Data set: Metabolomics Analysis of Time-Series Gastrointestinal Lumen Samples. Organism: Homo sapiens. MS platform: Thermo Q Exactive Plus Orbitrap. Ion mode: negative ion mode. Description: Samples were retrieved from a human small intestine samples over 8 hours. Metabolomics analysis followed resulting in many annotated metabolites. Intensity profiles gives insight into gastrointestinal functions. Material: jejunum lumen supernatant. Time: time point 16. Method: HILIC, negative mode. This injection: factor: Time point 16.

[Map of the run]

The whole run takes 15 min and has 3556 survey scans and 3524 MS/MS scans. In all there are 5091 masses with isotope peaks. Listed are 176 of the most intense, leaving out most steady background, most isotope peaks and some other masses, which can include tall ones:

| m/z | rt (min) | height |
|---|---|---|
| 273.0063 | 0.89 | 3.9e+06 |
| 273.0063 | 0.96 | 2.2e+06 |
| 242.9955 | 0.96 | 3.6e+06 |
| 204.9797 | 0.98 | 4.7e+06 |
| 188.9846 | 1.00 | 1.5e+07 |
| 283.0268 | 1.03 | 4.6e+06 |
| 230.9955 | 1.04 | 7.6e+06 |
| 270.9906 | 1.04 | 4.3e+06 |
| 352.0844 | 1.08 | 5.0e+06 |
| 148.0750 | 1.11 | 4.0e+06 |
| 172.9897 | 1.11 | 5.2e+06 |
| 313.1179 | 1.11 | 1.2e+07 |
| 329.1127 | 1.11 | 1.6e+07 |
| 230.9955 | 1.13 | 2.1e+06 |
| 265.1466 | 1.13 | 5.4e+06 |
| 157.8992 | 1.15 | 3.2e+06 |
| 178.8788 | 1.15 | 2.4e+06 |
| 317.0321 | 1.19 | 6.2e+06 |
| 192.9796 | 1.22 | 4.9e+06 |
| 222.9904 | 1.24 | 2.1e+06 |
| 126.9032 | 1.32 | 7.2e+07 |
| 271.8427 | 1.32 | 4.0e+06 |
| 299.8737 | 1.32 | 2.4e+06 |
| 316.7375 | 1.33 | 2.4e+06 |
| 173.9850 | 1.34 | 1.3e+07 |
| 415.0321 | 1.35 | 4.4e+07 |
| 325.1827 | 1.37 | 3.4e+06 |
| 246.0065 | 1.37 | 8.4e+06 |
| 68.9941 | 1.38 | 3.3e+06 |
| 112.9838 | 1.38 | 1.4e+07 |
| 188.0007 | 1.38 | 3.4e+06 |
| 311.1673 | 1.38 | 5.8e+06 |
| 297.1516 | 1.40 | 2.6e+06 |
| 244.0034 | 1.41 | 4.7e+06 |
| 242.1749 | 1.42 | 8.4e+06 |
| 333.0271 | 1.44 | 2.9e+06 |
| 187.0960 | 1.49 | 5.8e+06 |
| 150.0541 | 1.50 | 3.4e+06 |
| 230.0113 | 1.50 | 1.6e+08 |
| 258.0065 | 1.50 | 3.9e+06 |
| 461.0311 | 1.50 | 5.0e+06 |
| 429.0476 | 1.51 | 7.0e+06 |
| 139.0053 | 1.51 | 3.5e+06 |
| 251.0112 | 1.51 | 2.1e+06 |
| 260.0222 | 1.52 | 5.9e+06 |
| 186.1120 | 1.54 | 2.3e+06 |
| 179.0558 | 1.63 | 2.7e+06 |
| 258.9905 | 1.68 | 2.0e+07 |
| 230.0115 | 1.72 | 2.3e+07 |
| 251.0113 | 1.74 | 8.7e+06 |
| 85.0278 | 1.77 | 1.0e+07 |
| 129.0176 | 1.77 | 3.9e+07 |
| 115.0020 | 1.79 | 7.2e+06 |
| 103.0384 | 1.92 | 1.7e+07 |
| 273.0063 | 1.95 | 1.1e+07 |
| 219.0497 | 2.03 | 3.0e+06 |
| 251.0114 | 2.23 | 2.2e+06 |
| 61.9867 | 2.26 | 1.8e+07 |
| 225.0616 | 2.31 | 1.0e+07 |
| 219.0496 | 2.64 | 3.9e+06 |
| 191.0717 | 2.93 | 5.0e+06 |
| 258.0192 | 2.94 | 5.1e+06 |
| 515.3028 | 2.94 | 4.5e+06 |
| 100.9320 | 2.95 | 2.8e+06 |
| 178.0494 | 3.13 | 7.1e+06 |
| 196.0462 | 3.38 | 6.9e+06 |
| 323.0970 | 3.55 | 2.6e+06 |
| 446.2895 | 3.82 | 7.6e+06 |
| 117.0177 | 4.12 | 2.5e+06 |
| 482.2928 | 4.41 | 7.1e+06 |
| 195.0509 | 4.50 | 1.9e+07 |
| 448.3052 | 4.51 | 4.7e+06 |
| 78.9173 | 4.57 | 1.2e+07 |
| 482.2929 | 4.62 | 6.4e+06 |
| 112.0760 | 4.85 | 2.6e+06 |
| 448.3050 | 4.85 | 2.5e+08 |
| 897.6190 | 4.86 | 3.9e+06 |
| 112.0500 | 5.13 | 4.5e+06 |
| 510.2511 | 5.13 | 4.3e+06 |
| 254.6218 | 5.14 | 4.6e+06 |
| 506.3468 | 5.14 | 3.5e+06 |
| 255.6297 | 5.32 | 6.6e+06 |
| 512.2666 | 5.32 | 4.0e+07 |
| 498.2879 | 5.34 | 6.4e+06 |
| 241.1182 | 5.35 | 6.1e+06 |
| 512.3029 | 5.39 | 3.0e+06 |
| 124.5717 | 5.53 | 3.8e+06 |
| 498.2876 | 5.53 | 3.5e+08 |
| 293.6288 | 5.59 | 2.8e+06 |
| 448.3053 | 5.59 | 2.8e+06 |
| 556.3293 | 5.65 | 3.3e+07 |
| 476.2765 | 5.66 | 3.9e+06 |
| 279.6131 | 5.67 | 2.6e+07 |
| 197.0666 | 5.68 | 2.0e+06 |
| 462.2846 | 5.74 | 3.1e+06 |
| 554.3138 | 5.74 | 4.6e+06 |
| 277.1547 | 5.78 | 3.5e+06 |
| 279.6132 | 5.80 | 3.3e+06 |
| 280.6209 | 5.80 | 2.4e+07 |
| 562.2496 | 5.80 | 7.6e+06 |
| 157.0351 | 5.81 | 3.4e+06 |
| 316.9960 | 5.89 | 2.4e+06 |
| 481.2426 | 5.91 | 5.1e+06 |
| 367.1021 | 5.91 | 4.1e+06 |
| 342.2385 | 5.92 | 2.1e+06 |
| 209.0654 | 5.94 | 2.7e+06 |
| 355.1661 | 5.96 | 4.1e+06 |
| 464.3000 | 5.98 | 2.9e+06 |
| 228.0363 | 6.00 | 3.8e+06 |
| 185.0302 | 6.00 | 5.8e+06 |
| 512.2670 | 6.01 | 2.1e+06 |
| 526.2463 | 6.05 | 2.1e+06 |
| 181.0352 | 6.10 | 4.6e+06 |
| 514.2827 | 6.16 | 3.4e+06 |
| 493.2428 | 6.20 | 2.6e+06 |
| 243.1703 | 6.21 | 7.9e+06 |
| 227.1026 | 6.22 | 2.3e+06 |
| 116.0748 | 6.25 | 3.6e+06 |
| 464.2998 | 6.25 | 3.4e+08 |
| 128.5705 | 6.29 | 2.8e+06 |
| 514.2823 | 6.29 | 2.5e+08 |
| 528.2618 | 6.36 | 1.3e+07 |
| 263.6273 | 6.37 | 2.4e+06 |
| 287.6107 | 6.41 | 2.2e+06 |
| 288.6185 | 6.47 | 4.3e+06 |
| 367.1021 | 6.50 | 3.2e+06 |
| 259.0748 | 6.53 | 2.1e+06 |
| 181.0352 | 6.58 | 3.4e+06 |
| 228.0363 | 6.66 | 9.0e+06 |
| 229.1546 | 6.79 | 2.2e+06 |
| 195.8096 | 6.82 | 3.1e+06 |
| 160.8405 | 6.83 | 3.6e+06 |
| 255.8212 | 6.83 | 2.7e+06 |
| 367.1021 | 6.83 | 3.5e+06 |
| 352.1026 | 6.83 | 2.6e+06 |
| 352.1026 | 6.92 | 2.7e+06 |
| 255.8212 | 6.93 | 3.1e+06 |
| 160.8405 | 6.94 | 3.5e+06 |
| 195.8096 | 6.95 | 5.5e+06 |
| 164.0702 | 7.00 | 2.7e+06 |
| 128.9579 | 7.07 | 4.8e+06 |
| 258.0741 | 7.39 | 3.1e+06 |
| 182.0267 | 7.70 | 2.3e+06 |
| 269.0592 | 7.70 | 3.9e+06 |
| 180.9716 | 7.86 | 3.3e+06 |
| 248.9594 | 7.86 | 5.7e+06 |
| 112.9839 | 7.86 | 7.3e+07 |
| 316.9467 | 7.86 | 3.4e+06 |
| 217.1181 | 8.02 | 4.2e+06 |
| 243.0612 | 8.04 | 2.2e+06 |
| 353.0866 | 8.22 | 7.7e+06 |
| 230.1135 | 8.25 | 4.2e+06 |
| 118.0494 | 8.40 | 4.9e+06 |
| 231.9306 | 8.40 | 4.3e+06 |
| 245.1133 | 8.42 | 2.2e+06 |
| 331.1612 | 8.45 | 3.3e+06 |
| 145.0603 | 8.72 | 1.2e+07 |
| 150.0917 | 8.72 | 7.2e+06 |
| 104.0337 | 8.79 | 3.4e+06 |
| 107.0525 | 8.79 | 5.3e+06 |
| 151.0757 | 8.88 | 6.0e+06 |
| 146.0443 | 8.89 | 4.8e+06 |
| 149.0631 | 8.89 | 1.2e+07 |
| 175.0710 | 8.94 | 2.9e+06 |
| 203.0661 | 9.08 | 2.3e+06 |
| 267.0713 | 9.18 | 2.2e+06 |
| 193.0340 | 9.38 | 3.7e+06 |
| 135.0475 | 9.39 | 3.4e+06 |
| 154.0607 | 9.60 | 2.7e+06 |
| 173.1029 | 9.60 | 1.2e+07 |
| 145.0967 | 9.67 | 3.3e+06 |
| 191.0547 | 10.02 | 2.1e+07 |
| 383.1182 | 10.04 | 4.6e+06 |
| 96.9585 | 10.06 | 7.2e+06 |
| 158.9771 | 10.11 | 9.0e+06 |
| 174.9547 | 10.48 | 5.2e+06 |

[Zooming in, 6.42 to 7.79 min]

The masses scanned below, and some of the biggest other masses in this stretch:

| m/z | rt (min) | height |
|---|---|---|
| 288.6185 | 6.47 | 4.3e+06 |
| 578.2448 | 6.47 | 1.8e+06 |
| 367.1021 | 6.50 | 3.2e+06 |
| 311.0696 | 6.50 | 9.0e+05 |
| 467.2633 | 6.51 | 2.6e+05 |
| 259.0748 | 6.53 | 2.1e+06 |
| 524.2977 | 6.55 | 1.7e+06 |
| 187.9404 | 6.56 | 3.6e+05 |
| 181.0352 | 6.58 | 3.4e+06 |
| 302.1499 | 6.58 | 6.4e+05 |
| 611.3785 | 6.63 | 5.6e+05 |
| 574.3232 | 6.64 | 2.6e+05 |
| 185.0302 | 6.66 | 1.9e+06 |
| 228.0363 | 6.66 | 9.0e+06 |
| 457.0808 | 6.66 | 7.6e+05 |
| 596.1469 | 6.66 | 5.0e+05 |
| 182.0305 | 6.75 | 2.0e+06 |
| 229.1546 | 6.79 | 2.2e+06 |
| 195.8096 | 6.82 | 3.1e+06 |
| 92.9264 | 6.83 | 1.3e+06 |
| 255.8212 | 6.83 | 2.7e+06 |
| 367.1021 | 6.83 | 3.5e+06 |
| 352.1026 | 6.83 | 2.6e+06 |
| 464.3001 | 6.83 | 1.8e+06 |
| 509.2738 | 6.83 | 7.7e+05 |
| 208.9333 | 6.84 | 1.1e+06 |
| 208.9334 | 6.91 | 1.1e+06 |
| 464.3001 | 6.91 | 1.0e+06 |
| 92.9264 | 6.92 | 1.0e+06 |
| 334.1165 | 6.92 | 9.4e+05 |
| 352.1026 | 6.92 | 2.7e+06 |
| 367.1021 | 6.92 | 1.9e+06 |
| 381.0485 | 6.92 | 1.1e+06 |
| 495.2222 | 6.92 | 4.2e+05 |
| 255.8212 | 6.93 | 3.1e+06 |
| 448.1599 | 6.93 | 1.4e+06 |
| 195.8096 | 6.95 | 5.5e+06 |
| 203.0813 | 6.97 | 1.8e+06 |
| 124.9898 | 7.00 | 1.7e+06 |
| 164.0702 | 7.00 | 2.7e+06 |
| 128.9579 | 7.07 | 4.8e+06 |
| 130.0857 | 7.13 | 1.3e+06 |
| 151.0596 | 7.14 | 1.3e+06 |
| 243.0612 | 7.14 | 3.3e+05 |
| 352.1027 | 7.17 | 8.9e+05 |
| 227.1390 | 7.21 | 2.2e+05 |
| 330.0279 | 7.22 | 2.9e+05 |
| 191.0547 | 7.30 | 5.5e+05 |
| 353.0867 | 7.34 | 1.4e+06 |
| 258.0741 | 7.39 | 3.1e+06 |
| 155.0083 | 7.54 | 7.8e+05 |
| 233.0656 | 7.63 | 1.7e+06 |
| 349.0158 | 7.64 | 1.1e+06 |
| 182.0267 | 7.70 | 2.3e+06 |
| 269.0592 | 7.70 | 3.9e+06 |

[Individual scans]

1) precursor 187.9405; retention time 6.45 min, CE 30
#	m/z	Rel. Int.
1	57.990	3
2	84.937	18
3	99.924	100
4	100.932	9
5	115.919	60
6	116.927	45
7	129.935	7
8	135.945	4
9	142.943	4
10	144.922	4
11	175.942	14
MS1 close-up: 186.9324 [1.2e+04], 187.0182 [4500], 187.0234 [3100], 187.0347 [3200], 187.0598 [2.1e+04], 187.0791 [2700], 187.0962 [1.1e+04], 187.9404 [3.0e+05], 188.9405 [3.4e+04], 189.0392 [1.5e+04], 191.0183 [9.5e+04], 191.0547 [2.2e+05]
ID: Reads as inorganic or metal-containing ion. (p = 0.80)

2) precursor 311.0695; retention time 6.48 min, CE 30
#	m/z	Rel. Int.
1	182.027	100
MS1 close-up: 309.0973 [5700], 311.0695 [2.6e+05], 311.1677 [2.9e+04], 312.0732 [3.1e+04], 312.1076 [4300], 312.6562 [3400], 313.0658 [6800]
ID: [M-H]- of C13H16N2O5S; best candidate, uncertain: Acetaminophen mercapturate, CC(=O)Nc1ccc(O)c(SCC(NC(C)=O)C(=O)O)c1. (p = 0.69). Likely class: Carboxylic acids and derivatives.
Possible structures for C13H16N2O5S [M-H]- (probability):
  Acetaminophen mercapturate, CC(=O)Nc1ccc(O)c(SCC(NC(C)=O)C(=O)O)c1 69%
  not listed 31%

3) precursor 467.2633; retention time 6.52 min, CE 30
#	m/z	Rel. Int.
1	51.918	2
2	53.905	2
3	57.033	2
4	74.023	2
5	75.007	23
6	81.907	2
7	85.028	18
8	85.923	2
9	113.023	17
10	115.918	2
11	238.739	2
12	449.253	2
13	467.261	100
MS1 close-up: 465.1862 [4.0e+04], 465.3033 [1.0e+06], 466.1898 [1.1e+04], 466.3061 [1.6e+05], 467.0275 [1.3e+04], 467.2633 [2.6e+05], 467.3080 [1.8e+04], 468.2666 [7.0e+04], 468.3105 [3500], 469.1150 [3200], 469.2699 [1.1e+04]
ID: [M-H]- of C25H40O8; a weak lead is Androstanediol glucuronide, CC12CCC3C(CCC4CC(OC5OC(C(=O)O)C(O)C(O)C5O)CCC43C)C1CCC2O or something close to it. (p = 0.52). Likely class: Steroids and steroid derivatives.
Possible structures for C25H40O8 [M-H]- (probability):
  Androstanediol glucuronide, CC12CCC3C(CCC4CC(OC5OC(C(=O)O)C(O)C(O)C5O)CCC43C)C1CCC2O 38%
  3alpha-hydroxy-5alpha-androstane 17-O-(beta-glucuronate), CC12CCC(O)CC1CCC1C2CCC2(C)C(OC3OC(C(=O)O)C(O)C(O)C3O)CCC12 22%
  not listed 40%

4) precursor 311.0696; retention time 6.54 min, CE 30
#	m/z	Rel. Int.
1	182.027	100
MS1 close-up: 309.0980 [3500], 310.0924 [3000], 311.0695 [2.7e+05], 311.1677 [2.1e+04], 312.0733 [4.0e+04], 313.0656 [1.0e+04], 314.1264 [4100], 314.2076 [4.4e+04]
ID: Likely formula C13H16N2O5S ([M-H]-, ion C13H15N2O5S-). This scan alone may not settle the call. (p = 0.75).
Possible structures for C13H16N2O5S [M-H]- (probability):
  Acetaminophen mercapturate, CC(=O)Nc1ccc(O)c(SCC(NC(C)=O)C(=O)O)c1 39%
  not listed 61%

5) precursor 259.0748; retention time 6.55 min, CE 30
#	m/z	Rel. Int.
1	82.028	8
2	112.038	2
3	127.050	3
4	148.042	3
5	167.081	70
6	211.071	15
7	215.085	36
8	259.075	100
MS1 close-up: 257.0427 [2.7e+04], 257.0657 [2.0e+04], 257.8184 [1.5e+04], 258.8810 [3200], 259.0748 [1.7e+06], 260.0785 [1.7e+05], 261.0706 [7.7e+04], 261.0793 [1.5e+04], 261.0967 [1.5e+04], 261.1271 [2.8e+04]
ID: Assigned ions: 215.085 C9H15N2O2S-, 211.071 C9H11N2O4-, 167.081 C8H11N2O2-, 148.042 C5H10NO2S-, 127.050 C5H7N2O2-, 82.028 C4H4NO-. [M-H]- of C10H16N2O4S; probably PyroGlu-Met, CSCCC(NC(=O)C1CCC(=O)N1)C(=O)O or a near isomer. (p = 0.71) Likely class: Carboxylic acids and derivatives.

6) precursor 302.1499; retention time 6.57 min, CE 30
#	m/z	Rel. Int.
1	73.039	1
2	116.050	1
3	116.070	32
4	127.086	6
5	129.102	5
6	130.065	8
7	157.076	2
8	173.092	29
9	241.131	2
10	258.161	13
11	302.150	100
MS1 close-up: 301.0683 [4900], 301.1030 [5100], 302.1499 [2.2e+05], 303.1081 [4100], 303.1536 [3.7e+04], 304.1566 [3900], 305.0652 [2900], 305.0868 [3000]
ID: Assigned product ions: 173.092 C7H13N2O3-, 130.065 C9H8N-, 127.086 C6H11N2O-, 116.070 C5H10NO2-. [M-H]- of C16H21N3O3; probably tryptophylvaline, CC(C)C(NC(=O)C(N)Cc1c[nH]c2ccccc12)C(=O)O or a near isomer. (p = 0.72) Likely class: Carboxylic acids and derivatives.

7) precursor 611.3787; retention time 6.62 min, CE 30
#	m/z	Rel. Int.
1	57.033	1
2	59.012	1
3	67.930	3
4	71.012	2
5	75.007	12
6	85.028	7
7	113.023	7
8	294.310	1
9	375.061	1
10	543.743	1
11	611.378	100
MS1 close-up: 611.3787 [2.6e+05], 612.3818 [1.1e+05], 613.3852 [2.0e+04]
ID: Best ion formula, uncertain: C33H55O10-. (p = 0.60).
Possible structures for C33H56O10 [M-H]- (probability):
  cholestane-3,7,12,25-tetrol-3-glucuronide, CC(CCCC(C)(C)O)C1CCC2C3C(O)CC4CC(OC5OC(C(=O)O)C(O)C(O)C5O)CCC4(C)C3CC(O)C12C 14%
  CC(C)C(CCC(C)C1CC(O)C2C3CC(O)C4CC(O)CCC4(C)C3CCC12C)OC1OC(C(=O)O)C(O)C(O)C1O (in silico) 6%
  not listed 80%

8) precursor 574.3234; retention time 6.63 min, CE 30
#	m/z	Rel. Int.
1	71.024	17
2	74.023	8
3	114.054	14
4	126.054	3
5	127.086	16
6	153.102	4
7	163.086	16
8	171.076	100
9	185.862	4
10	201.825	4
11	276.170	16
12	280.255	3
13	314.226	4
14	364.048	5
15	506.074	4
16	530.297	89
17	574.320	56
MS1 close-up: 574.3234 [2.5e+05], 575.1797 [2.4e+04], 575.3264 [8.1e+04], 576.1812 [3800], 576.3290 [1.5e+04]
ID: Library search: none. No formula scored well. Low-mass fragments fit 114.054 C5H8NO2-, 74.023 C2H4NO2-, 71.024 C2H3N2O-.

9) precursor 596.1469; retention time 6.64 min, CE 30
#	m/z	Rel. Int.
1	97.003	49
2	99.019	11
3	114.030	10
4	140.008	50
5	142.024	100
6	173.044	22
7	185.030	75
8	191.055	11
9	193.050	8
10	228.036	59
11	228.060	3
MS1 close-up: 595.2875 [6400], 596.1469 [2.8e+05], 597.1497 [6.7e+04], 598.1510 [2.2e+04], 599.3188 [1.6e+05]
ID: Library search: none. Ranked ion formulas (unconfirmed): C21H31N3O15P- 0.08. Low-mass fragments fit 99.019 C3H3N2O2-.

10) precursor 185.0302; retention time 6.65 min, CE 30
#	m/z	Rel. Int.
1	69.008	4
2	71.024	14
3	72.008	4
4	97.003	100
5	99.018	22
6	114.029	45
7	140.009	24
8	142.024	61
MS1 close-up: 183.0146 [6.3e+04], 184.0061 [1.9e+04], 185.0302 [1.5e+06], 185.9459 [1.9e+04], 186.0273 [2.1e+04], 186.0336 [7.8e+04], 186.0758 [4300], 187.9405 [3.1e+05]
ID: Fragment formulas: 142.024 C4H4N3O3-, 140.009 C4H2N3O3-, 114.029 C3H4N3O2-, 97.003 C3HN2O2-. Best ion formula, uncertain: C5H5N4O4-. (p = 0.80)

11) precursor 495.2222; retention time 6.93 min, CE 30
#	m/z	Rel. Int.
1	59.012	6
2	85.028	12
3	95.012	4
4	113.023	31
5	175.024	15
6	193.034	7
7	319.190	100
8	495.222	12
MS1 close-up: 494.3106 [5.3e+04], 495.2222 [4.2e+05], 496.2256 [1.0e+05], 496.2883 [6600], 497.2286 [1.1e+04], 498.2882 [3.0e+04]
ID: Likely formula C25H36O10 ([M-H]-, ion C25H35O10-). (p = 0.84)

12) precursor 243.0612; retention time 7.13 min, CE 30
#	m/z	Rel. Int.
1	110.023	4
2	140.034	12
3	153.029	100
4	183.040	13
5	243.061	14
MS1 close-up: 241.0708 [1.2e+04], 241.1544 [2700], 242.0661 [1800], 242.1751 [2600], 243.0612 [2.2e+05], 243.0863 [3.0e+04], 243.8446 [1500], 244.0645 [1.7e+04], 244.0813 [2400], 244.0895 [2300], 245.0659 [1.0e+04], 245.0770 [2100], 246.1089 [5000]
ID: Assigned ions: 183.040 C7H7N2O4-, 153.029 C6H5N2O3-, 140.034 C6H6NO3-, 110.023 C5H4NO2-. [M-H]- of Pseudouridine (C9H12N2O6); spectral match. Oc1ncc(C2OC(CO)C(O)C2O)c(O)n1 A positional isomer or stereoisomer could give the same spectrum. (Nucleosides, nucleotides, and analogues > Nucleoside and nucleotide analogues)

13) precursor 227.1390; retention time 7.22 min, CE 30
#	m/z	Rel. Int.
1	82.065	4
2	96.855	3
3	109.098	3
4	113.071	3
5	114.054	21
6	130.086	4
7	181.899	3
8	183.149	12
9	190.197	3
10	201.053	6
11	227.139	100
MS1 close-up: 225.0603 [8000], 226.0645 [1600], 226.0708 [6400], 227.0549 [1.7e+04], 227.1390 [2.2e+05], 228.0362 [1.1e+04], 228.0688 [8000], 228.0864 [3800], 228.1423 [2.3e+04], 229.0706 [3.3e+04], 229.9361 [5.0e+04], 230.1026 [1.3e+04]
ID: Likely formula C11H20N2O3 ([M-H]-, ion C11H19N2O3-). (p = 0.95) Likely class: Carboxylic acids and derivatives.

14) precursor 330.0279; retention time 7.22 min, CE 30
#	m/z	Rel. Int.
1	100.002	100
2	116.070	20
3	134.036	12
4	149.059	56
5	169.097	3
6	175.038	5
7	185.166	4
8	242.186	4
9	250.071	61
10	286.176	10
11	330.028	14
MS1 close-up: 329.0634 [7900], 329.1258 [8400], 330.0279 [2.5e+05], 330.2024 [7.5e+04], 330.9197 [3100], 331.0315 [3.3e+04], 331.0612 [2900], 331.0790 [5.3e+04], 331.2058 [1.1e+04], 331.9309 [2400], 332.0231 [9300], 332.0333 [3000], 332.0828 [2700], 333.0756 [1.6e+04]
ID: Likely formula C12H13NO8S ([M-H]-, ion C12H12NO8S-). (p = 0.97). Likely class: Carboxylic acids and derivatives.
Possible structures for C12H13NO8S [M-H]- (probability):
  COc1cc(C=CC(=O)NCC(=O)O)ccc1OS(=O)(=O)O (in silico) 11%
  not listed 89%

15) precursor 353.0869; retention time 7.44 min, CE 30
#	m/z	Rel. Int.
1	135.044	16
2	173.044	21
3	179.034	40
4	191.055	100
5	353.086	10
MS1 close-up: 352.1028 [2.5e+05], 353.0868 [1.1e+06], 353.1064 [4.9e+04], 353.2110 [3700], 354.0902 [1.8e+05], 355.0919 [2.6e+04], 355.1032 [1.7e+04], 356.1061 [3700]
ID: Chlorogenic Acid, C16H18O9, [M-H]-, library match (level 2). SMILES C(=O)(O)C1(O)CC(O)C(O)C(OC(=O)C=Cc2ccc(O)c(O)c2)C1 Alternative with the same formula: Cryptochlorogenic acid (O=C(C=Cc1ccc(O)c(O)c1)OC1C(O)CC(O)(C(=O)O)CC1O). Compound class: Organic oxygen compounds > Organooxygen compounds.

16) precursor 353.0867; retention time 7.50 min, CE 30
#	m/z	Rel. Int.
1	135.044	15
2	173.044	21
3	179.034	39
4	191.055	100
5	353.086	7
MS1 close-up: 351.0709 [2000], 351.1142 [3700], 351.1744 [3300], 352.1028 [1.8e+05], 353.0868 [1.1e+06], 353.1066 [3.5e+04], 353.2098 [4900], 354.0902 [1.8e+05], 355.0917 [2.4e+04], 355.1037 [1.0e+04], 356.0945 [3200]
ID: C16H18O9, seen as [M-H]-. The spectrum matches Chlorogenic Acid, O=C(C=Cc1ccc(O)c(O)c1)OC1CC(O)(C(=O)O)CC(O)C1O (MSI level 2). No standard was run, so an isomer is possible. Class: Organic oxygen compounds / Organooxygen compounds.

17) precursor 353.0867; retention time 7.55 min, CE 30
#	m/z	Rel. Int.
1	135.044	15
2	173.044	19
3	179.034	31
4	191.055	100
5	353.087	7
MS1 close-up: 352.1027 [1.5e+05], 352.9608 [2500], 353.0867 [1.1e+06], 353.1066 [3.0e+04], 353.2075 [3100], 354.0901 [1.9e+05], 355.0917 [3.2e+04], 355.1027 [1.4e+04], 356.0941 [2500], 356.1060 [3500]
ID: Neutral formula C16H18O9 ([M-H]-); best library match Chlorogenic Acid, SMILES O=C(C=Cc1ccc(O)c(O)c1)OC1CC(O)(C(=O)O)CC(O)C1O. The spectrum does not separate it from Cryptochlorogenic acid (O=C(C=Cc1ccc(O)c(O)c1)OC1C(O)CC(O)(C(=O)O)CC1O). (Organic oxygen compounds > Organooxygen compounds)

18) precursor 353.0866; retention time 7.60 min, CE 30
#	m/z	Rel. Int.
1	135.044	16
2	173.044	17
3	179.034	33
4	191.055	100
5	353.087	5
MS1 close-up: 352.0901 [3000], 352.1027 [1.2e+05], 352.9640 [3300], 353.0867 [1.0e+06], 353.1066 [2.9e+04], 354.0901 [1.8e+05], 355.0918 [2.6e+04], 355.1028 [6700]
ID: Losses: C9H6O3 (a caffeoyl unit) to 191.055. Characteristic ions: 191.055 quinate, 179.034 caffeate. Neutral formula C16H18O9 ([M-H]-); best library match Chlorogenic Acid, SMILES c1cc(O)c(O)cc1C=CC(=O)OC1CC(O)(C(=O)O)CC(O)C1O. Regioisomers cannot be ruled out by MS2. Belongs to Organooxygen compounds.

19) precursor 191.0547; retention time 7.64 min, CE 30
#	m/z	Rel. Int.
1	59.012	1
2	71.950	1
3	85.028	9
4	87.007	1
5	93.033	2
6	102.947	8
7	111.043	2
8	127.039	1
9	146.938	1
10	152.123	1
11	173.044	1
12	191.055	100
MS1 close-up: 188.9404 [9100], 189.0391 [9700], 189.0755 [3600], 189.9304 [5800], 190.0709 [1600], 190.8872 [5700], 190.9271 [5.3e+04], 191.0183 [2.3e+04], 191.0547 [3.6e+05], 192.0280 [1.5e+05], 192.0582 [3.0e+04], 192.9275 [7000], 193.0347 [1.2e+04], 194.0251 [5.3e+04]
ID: Composition C7H11O6-; not identified further. (p = 1.00) Likely class: Organooxygen compounds. May be an in-source fragment.

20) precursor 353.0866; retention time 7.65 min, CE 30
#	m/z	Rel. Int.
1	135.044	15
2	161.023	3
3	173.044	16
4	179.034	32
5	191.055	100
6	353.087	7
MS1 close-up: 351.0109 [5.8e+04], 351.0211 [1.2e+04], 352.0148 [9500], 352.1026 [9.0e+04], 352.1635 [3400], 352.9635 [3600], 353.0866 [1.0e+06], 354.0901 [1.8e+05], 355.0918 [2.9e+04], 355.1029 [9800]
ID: C16H18O9, seen as [M-H]-. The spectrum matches Chlorogenic Acid, O=C(C=Cc1ccc(O)c(O)c1)OC1CC(O)(C(=O)O)CC(O)C1O (MSI level 2). Isomers are not excluded. Compound class: Organic oxygen compounds / Organooxygen compounds.

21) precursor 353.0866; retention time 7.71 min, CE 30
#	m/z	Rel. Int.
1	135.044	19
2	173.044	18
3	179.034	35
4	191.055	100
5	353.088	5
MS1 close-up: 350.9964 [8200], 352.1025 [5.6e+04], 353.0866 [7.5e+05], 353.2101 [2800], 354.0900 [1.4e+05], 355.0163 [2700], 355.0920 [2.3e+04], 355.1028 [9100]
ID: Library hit: Chlorogenic Acid; C16H18O9; [M-H]-; O=C(C=Cc1ccc(O)c(O)c1)OC1CC(O)(C(=O)O)CC(O)C1O. No standard was run, so an isomer is possible. Belongs to Organooxygen compounds.

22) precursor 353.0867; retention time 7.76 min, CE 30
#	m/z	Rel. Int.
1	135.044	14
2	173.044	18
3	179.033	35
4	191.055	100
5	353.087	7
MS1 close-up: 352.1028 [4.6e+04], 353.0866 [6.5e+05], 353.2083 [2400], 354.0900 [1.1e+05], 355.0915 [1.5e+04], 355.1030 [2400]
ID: Assigned ions: 191.055 C7H11O6-, 179.033 C9H7O4-, 173.044 C7H9O5-, 135.044 C8H7O2-. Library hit: Chlorogenic Acid; C16H18O9; [M-H]-; O=C(C=Cc1ccc(O)c(O)c1)OC1CC(O)(C(=O)O)CC(O)C1O. Class: Organooxygen compounds.

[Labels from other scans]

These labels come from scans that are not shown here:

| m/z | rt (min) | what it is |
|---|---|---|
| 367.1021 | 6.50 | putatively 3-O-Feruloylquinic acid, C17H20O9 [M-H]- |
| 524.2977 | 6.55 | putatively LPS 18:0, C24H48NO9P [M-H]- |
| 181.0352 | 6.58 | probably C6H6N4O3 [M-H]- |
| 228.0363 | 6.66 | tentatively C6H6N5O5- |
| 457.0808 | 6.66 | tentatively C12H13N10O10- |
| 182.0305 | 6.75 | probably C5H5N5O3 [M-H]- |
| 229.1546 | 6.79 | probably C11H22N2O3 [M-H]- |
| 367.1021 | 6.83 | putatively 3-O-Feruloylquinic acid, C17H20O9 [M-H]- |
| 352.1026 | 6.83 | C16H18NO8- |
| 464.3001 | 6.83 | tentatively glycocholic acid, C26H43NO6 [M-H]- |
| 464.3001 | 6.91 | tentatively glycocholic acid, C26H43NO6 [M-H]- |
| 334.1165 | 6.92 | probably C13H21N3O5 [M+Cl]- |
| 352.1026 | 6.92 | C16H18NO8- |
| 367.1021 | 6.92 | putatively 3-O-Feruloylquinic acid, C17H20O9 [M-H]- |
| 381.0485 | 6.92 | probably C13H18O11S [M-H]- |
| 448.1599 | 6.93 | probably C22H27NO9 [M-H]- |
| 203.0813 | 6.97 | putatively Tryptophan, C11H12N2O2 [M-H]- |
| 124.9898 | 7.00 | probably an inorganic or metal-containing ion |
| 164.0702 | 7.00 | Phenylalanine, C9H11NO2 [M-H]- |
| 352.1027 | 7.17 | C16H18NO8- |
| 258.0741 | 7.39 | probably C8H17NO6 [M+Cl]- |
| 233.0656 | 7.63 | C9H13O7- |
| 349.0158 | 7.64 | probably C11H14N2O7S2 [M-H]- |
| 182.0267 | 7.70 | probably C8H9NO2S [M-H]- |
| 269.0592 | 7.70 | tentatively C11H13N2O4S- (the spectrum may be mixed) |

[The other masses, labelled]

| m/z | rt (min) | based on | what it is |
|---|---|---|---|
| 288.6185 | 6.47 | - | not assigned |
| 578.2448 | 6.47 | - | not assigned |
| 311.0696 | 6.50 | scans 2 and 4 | tentatively Acetaminophen mercapturate, C13H16N2O5S [M-H]- |
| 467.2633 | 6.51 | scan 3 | tentatively Androstanediol glucuronide or an isomer, C25H40O8 [M-H]- |
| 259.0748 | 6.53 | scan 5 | likely PyroGlu-Met or an isomer, C10H16N2O4S [M-H]- |
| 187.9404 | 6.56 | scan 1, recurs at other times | probably an inorganic or metal-containing ion (perhaps background, or a peak's tail) |
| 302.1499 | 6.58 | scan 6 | likely tryptophylvaline or an isomer, C16H21N3O3 [M-H]- |
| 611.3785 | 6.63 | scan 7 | tentatively C33H55O10- |
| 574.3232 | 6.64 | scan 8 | not assigned |
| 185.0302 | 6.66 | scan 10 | tentatively C5H5N4O4- |
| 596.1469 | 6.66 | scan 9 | not assigned |
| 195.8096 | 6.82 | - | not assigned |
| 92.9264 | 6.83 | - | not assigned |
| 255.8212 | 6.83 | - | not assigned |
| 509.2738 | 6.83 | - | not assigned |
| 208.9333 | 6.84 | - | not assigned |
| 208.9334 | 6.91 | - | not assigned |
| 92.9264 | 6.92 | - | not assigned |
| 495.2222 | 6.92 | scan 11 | probably C25H36O10 [M-H]- |
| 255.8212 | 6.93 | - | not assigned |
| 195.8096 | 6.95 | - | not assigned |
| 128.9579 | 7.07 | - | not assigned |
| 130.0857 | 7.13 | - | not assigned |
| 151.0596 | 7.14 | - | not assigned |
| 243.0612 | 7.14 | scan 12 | putatively Pseudouridine, C9H12N2O6 [M-H]- |
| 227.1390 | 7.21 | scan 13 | probably C11H20N2O3 [M-H]- |
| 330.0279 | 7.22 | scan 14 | probably C12H13NO8S [M-H]- |
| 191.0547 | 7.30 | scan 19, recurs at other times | C7H11O6- (perhaps background, or a peak's tail) |
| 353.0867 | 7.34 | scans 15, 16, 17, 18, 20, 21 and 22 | putatively Chlorogenic Acid or an isomer, C16H18O9 [M-H]- |
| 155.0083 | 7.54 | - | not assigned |